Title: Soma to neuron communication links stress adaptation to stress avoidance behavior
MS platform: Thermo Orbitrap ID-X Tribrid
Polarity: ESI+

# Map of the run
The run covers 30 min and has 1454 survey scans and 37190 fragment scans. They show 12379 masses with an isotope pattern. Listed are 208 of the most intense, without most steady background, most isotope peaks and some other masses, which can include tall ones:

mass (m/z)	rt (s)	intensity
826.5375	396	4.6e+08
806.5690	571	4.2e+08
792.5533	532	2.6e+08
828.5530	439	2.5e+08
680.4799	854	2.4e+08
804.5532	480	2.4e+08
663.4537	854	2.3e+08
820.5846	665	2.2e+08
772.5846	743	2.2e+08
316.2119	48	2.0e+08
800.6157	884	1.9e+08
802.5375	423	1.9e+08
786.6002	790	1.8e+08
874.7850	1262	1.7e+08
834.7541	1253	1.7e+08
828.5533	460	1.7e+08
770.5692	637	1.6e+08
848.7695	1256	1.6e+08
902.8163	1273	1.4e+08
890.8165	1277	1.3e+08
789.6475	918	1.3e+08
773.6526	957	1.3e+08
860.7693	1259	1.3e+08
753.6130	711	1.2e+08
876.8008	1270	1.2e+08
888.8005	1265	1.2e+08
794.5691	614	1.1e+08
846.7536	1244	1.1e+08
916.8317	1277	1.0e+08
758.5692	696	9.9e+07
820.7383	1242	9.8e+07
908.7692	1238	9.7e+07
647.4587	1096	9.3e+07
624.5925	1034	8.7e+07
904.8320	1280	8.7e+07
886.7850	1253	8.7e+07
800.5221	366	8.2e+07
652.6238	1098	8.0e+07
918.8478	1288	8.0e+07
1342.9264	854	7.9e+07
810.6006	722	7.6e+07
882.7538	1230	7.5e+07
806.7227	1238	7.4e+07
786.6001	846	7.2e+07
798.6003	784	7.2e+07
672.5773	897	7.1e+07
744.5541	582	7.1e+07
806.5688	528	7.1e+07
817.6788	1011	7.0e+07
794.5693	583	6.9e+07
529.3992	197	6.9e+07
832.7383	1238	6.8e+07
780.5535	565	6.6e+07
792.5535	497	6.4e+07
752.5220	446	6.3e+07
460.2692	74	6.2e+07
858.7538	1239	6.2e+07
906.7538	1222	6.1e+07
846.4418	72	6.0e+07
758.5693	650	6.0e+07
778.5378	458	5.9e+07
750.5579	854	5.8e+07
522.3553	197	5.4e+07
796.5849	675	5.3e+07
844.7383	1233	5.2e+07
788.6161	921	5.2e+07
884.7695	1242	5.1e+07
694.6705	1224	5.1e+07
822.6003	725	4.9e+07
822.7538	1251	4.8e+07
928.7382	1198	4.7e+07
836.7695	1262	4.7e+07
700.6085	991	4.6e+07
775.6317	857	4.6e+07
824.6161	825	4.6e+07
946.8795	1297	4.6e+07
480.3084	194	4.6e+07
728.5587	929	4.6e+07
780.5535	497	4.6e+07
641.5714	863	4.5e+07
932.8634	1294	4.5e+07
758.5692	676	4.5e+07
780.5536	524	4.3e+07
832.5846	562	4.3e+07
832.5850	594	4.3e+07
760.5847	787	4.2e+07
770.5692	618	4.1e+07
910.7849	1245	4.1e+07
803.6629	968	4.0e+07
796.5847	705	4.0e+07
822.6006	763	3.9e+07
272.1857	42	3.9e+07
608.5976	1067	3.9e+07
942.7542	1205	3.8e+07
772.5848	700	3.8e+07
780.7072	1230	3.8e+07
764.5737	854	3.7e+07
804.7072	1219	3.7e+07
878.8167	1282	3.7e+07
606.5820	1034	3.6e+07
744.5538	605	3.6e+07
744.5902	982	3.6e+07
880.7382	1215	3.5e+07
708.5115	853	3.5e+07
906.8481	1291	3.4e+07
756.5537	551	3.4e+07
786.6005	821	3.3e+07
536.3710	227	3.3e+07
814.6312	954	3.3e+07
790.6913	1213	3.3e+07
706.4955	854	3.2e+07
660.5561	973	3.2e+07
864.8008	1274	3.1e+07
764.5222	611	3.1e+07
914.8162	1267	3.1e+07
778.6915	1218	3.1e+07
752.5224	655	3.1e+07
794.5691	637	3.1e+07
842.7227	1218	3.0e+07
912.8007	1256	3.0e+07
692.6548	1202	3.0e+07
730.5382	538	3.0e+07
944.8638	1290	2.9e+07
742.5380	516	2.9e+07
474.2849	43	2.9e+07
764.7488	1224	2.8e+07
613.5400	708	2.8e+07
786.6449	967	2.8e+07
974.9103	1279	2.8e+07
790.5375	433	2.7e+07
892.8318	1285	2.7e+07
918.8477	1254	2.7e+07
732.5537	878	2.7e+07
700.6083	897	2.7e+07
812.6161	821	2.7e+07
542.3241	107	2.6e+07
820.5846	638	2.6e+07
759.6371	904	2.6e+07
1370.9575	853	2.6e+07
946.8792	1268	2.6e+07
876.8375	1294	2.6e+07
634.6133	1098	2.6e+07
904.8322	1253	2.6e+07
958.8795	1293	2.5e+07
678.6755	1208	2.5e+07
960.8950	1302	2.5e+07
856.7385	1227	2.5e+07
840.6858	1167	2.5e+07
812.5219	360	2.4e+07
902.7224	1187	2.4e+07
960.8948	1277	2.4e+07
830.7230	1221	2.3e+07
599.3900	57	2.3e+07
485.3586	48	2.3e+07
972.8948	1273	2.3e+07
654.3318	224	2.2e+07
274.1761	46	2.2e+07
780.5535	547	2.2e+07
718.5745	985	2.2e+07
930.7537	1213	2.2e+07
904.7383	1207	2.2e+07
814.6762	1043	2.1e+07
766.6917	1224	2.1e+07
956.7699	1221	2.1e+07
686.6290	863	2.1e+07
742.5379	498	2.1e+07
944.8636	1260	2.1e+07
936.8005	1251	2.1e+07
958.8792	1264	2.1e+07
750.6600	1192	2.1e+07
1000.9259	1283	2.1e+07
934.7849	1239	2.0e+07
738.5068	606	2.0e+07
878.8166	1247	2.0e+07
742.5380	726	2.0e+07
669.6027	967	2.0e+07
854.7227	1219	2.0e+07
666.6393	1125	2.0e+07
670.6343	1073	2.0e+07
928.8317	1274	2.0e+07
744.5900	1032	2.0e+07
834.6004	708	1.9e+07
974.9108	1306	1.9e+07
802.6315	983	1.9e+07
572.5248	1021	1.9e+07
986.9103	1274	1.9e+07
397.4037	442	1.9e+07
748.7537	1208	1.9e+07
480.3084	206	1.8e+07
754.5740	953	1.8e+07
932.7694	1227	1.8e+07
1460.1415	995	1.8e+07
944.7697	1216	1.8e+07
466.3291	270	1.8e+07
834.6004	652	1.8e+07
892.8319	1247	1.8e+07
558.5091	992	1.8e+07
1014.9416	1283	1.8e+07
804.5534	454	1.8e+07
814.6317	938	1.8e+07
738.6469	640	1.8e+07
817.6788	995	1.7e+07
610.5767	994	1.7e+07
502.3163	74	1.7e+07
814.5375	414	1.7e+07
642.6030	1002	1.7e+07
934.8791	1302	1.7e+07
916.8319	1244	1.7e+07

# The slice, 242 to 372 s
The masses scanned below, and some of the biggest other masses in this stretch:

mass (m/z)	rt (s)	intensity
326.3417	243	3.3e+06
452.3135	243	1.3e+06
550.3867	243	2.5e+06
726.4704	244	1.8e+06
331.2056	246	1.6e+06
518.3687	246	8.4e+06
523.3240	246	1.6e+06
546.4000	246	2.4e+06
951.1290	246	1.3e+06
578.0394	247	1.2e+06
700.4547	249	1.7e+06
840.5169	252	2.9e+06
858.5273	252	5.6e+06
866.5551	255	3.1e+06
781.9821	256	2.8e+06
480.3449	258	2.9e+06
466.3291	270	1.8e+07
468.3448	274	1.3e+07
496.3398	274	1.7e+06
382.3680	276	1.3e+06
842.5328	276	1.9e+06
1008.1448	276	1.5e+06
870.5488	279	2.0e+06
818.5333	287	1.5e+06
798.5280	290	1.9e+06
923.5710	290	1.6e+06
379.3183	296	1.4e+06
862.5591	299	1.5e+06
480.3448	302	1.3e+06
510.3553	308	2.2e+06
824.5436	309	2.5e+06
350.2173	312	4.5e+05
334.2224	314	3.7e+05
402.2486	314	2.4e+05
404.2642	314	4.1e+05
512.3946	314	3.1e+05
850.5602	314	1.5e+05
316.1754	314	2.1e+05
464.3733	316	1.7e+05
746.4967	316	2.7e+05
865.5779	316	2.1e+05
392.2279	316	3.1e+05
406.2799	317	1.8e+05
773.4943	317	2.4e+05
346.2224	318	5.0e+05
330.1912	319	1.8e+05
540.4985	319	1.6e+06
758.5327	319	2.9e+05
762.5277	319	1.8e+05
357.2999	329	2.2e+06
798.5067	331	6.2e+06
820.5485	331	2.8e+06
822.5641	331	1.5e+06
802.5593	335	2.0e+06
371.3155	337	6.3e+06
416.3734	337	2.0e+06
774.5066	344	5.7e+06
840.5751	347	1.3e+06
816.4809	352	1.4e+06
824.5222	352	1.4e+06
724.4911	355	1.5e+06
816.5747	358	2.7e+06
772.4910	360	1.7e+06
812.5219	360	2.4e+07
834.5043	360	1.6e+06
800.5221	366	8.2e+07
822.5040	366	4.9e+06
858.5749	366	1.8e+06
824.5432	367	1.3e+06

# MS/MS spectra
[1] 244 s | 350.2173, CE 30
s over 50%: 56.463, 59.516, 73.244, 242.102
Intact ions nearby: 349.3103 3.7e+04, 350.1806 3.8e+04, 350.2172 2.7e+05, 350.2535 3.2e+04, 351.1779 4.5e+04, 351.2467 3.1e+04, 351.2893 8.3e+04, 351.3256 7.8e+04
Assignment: Tentative composition C16H32NO7+. A better scan would help confirm this. Some main peaks are unassigned, so the spectrum may be mixed.

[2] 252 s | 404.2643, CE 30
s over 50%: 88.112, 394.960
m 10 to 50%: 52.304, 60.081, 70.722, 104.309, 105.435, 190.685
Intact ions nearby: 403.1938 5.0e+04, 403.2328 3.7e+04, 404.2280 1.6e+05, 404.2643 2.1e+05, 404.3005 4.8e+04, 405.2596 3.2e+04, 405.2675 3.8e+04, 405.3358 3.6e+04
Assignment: Tentative composition C20H38NO7+. A better scan would help confirm this. Some main peaks are unassigned, so the spectrum may be mixed. The spectrum may be mixed.

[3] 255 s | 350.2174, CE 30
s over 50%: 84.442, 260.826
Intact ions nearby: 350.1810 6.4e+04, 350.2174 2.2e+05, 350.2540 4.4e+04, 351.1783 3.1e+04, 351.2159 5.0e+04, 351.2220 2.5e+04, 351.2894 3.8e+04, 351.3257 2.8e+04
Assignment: Tentative composition C16H32NO7+. Another ion of the same compound would help confirm this. Some main peaks are unassigned, so the spectrum may be mixed.

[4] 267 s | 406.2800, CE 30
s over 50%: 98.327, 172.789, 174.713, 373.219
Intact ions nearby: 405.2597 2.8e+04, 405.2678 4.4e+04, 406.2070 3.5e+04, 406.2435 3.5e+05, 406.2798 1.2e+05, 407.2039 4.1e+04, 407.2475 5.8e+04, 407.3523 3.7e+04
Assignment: Tentative composition C20H40NO7+. A better scan would help confirm this. Some main peaks are unassigned, so the spectrum may be mixed. The spectrum may be mixed.

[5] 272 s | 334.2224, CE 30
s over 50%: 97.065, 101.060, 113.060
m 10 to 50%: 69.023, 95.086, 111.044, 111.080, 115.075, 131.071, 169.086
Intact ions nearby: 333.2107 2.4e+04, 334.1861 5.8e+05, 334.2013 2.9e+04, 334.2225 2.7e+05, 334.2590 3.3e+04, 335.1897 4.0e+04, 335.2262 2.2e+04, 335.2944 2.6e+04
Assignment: Ion C16H32NO6+, likely [M+NH4]+ of C16H28O6; structure open. (p = 0.74) The spectrum may be mixed.
Annotated peaks: 95.086 C7H11+; 97.065 C6H9O+; 101.060 C5H9O2+; 111.044 C6H7O2+; 111.080 C7H11O+; 113.060 C6H9O2+; 115.075 C6H11O2+; 131.071 C6H11O3+; 169.086 C9H13O3+

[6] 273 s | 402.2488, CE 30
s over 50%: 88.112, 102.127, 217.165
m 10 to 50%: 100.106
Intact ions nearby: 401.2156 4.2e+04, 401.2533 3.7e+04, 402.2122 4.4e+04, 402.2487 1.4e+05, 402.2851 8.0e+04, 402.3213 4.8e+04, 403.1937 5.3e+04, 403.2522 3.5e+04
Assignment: Tentative composition C20H36NO7+. Another ion of the same compound would help confirm this. (p = 0.68) The spectrum may be mixed.
Annotated peaks: 88.112 C5H14N+; 102.127 C6H16N+

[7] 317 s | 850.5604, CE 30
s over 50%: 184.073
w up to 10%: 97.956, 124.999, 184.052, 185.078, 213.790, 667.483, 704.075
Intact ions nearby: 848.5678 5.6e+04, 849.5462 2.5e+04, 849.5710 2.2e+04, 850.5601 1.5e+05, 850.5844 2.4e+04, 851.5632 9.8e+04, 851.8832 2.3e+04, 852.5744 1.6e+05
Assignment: Probably PS 41:6, C47H80NO10P, as [M+H]+. (p = 0.72).
Annotated peaks: 184.073 C5H15NO4P+

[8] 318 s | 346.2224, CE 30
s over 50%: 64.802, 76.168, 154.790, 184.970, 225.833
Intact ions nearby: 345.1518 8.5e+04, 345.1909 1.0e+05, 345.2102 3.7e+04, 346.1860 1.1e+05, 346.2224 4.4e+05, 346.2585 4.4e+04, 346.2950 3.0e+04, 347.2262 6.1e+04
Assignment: Tentative composition C17H32NO6+. A better scan would help confirm this. Some main peaks are unassigned, so the spectrum may be mixed.

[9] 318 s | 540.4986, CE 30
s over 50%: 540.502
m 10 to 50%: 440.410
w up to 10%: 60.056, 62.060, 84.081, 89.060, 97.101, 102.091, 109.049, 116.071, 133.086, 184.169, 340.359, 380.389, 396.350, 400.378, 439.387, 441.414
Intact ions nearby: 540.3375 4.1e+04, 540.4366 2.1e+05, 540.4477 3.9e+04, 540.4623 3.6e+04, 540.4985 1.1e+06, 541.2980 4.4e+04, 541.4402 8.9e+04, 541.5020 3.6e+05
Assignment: Small ions: 133.086 C6H13O3+, 116.071 C5H10NO2+, 102.091 C5H12NO+, 89.060 C4H9O2+, 62.060 C2H8NO+.

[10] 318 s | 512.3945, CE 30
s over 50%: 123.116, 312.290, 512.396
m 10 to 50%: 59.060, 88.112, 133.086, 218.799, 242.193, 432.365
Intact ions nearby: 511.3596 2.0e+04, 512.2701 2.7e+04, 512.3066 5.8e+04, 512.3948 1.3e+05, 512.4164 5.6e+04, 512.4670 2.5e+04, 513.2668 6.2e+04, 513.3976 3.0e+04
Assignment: Ion C29H54NO6+, likely [M+H]+ of C29H53NO6; structure open. A better scan would help confirm this. (p = 0.71) The spectrum may be mixed.
Annotated peaks: 88.112 C5H14N+; 123.116 C9H15+; 312.290 C19H38NO2+; 512.396 precursor
Ranked candidates for C29H53NO6 [M+H]+: CCCCCCCCCCCCCC(=O)OCCN1C(C)(C)CC(OC(=O)CCC(=O)O)CC1(C)C (in silico) 0.13; none of these 0.87

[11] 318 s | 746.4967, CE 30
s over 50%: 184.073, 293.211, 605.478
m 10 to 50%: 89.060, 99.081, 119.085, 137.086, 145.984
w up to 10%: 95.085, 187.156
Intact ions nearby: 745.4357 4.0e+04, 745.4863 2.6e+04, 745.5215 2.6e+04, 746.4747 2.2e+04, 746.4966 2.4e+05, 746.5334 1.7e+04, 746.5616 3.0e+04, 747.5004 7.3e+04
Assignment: Tentative composition C39H73NO10P+. (p = 0.80). Class: Glycerophospholipids.
Annotated peaks: 95.085 C7H11+; 99.081 C6H11O+; 119.085 C9H11+; 145.984 C4H2O6+•; 184.073 C5H15NO4P+; 293.211 C18H29O3+; 605.478 C37H65O6+

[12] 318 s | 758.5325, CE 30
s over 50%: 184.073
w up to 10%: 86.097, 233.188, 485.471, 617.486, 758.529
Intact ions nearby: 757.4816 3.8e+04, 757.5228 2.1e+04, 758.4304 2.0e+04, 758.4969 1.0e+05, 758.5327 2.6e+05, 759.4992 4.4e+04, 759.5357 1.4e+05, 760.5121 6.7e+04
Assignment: Tentative composition C41H77NO9P+.
Annotated peaks: 184.073 C5H15NO4P+; 758.529 precursor

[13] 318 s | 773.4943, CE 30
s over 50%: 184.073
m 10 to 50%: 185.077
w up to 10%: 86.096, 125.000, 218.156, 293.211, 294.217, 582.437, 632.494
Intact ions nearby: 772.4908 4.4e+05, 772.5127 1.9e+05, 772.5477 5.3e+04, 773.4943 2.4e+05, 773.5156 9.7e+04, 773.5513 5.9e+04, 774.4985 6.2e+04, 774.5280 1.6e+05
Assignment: Probably PC 36:9, C44H70NO8P, as [M+H]+. The selected precursor is its M+1 isotope peak. (p = 0.73)

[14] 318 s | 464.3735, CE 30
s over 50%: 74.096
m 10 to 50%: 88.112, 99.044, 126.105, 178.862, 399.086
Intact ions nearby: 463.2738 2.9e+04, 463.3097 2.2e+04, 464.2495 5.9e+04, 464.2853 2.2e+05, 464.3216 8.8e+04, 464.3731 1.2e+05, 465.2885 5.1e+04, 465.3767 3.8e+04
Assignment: Tentative composition C28H50NO4+. (p = 0.72) The spectrum may be mixed.
Annotated peaks: 74.096 C4H12N+; 88.112 C5H14N+; 99.044 C5H7O2+

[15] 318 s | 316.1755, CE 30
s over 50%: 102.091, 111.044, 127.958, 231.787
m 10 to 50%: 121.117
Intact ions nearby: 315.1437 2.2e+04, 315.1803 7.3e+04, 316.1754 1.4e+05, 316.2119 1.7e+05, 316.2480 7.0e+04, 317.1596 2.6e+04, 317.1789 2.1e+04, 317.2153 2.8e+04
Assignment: Tentative composition C15H26NO6+. (p = 0.64) The spectrum may be mixed.
Annotated peaks: 102.091 C5H12NO+; 111.044 C6H7O2+

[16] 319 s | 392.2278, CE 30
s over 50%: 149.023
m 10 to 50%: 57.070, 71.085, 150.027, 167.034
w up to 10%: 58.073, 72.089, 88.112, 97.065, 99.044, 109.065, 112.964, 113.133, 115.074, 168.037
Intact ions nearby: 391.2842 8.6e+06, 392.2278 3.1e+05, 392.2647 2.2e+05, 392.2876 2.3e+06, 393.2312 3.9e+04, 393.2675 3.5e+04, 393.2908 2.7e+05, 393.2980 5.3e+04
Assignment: Tentative composition C18H34NO8+. Another ion of the same compound would help confirm this. (p = 0.64) The spectrum may be mixed.
Annotated peaks: 57.070 C4H9+; 71.085 C5H11+; 149.023 C8H5O3+; 167.034 C8H7O4+

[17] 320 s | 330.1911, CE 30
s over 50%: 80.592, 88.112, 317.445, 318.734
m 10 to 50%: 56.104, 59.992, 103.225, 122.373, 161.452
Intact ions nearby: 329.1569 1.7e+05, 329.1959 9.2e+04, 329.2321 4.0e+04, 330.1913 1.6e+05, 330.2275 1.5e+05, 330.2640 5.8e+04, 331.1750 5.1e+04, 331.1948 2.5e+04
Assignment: Tentative composition C16H28NO6+. Some main peaks are unassigned, so the spectrum may be mixed. The spectrum may be mixed.

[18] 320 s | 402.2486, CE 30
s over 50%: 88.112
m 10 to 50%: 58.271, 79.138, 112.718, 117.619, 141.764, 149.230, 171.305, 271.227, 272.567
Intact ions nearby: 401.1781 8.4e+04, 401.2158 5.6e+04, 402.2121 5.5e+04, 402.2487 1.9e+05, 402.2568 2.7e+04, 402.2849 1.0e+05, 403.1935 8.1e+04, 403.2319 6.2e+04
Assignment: Tentative composition C20H36NO7+. Another ion of the same compound would help confirm this. Some main peaks are unassigned, so the spectrum may be mixed. The spectrum may be mixed.

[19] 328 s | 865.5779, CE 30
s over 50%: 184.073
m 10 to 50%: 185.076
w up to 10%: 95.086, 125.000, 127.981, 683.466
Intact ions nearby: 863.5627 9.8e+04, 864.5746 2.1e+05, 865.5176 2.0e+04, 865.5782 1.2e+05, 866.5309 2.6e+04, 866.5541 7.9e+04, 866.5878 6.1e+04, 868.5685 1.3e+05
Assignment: Tentatively the lipid PC 40:7;O2 (C48H82NO10P, [M+H]+). The selected precursor is its M+1 isotope peak. (p = 0.67)

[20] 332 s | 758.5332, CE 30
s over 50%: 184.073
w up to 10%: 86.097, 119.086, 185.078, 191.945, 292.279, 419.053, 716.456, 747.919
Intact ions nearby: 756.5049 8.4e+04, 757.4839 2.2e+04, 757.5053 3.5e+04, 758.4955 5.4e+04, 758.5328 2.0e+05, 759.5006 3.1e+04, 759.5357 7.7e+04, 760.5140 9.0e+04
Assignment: Tentative composition C41H77NO9P+.
Annotated peaks: 86.097 C5H12N+; 119.086 C9H11+; 184.073 C5H15NO4P+

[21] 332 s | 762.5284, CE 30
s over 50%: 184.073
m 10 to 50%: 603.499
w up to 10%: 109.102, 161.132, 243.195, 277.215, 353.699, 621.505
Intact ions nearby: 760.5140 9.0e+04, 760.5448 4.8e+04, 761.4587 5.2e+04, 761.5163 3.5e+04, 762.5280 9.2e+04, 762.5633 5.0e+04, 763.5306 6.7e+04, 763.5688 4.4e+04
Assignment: Ion formula C40H77NO10P+; adduct and structure open. (p = 0.90).
Annotated peaks: 109.102 C8H13+; 161.132 C12H17+; 184.073 C5H15NO4P+; 243.195 C14H27O3+; 277.215 C18H29O2+; 603.499 C38H67O5+

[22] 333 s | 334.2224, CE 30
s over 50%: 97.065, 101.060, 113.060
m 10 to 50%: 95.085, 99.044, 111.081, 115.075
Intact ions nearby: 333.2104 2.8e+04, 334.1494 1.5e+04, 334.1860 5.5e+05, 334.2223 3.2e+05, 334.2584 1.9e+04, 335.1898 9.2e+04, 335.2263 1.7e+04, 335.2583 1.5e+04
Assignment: Ion C16H32NO6+, likely [M+NH4]+ of C16H28O6; structure open. (p = 0.75) The spectrum may be mixed.
Annotated peaks: 95.085 C7H11+; 97.065 C6H9O+; 99.044 C5H7O2+; 101.060 C5H9O2+; 111.081 C7H11O+; 113.060 C6H9O2+; 115.075 C6H11O2+

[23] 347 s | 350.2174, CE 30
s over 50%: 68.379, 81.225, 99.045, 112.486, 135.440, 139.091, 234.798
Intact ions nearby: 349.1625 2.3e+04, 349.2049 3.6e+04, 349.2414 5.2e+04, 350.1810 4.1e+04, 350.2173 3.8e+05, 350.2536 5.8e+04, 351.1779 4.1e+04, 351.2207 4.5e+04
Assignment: Ion formula C16H32NO7+; adduct and structure open. A better scan would help confirm this. Some main peaks are unassigned, so the spectrum may be mixed.

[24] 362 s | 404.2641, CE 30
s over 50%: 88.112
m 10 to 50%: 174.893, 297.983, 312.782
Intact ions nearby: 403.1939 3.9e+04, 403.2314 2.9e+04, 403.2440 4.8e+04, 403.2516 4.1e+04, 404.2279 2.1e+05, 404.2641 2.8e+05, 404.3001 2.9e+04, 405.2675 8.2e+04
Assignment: Tentative composition C20H38NO7+. A better scan would help confirm this. Some main peaks are unassigned, so the spectrum may be mixed.

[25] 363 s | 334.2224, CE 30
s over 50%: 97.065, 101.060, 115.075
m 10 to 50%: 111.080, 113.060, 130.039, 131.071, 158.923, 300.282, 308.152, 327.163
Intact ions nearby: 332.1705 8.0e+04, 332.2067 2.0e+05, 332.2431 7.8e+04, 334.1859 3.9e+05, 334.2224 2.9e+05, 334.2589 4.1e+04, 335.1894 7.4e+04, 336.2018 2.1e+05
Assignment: Ion C16H32NO6+, likely [M+NH4]+ of C16H28O6; structure open. (p = 0.72) The spectrum may be mixed.
Annotated peaks: 97.065 C6H9O+; 101.060 C5H9O2+; 111.080 C7H11O+; 113.060 C6H9O2+; 115.075 C6H11O2+; 131.071 C6H11O3+

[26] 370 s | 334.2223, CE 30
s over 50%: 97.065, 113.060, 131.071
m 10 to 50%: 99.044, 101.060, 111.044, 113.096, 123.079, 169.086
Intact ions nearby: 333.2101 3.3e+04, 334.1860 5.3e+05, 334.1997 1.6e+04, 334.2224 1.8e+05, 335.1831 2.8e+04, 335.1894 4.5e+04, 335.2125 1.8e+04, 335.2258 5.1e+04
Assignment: Ion C16H32NO6+, likely [M+NH4]+ of C16H28O6; structure open. (p = 0.73) The spectrum may be mixed.
Annotated peaks: 97.065 C6H9O+; 99.044 C5H7O2+; 101.060 C5H9O2+; 111.044 C6H7O2+; 113.060 C6H9O2+; 113.096 C7H13O+; 123.079 C8H11O+; 169.086 C9H13O3+

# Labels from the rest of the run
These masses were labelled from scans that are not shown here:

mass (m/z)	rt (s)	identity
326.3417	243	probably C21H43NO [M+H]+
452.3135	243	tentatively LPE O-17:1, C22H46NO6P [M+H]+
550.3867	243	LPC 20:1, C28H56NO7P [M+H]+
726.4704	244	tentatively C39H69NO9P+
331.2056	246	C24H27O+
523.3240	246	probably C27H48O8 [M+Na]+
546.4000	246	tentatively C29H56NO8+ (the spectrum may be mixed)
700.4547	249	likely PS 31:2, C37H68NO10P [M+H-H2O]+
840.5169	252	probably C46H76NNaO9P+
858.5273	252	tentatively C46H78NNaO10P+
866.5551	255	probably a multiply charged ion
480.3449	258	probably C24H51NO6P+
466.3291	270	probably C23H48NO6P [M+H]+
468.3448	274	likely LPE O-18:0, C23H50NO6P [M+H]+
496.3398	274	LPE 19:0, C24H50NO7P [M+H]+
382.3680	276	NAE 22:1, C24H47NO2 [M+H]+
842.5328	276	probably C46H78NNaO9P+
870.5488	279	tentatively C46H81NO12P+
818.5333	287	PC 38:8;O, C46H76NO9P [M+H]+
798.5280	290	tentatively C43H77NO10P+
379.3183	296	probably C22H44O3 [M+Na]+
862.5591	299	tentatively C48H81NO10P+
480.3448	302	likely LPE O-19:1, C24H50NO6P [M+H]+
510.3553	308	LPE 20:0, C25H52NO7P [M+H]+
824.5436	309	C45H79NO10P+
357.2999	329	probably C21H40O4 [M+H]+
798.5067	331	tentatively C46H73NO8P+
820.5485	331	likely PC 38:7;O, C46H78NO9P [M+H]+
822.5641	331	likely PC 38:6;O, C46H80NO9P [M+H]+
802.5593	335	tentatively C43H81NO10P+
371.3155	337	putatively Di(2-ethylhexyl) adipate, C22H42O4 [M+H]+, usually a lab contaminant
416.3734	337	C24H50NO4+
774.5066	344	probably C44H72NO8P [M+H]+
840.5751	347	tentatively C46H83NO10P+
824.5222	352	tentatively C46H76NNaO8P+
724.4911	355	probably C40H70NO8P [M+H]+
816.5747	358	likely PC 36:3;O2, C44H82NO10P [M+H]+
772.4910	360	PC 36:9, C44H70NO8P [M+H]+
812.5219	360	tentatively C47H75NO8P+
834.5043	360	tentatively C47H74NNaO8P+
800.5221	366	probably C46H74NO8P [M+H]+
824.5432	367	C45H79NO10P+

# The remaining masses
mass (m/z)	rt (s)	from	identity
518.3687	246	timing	probably [M+NH4]+ of the molecule that gives 523.3240 (C27H48O8)
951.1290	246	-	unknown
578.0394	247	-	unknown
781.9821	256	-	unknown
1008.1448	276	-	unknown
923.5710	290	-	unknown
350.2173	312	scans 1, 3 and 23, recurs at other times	tentatively C16H32NO7+ (the spectrum may be mixed) (perhaps background, or a peak's tail)
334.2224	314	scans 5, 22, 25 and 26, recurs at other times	probably C16H28O6 [M+NH4]+ (the spectrum may be mixed) (perhaps background, or a peak's tail)
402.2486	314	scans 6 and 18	tentatively C20H36NO7+ (the spectrum may be mixed)
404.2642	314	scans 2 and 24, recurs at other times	tentatively C20H38NO7+ (the spectrum may be mixed) (perhaps background, or a peak's tail)
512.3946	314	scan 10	probably C29H53NO6 [M+H]+ (the spectrum may be mixed)
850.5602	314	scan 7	likely PS 41:6, C47H80NO10P [M+H]+
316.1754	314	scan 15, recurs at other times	tentatively C15H26NO6+ (the spectrum may be mixed) (perhaps background, or a peak's tail)
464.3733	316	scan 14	tentatively C28H50NO4+ (the spectrum may be mixed)
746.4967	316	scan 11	tentatively C39H73NO10P+
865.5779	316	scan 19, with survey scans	probably an isotope peak of 864.5738
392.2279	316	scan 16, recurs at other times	tentatively C18H34NO8+ (the spectrum may be mixed) (perhaps background, or a peak's tail)
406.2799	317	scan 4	tentatively C20H40NO7+ (the spectrum may be mixed)
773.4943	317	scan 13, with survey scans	probably an isotope peak of 772.4909
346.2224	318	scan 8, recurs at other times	tentatively C17H32NO6+ (the spectrum may be mixed) (perhaps background, or a peak's tail)
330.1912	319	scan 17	tentatively C16H28NO6+ (the spectrum may be mixed)
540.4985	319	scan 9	unknown
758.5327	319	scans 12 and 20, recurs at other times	tentatively C41H77NO9P+ (perhaps background, or a peak's tail)
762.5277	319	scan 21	C40H77NO10P+
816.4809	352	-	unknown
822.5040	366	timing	probably [M+Na]+ of the molecule that gives 800.5221 (C46H74NO8P)
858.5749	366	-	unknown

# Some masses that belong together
- At 246 s, 2 masses probably come from one molecule, C27H48O8: 523.3240 [M+Na]+ and 518.3687 [M+NH4]+.
- At 366 s, 2 masses probably come from one molecule, C46H74NO8P: 800.5221 [M+H]+ and 822.5040 [M+Na]+.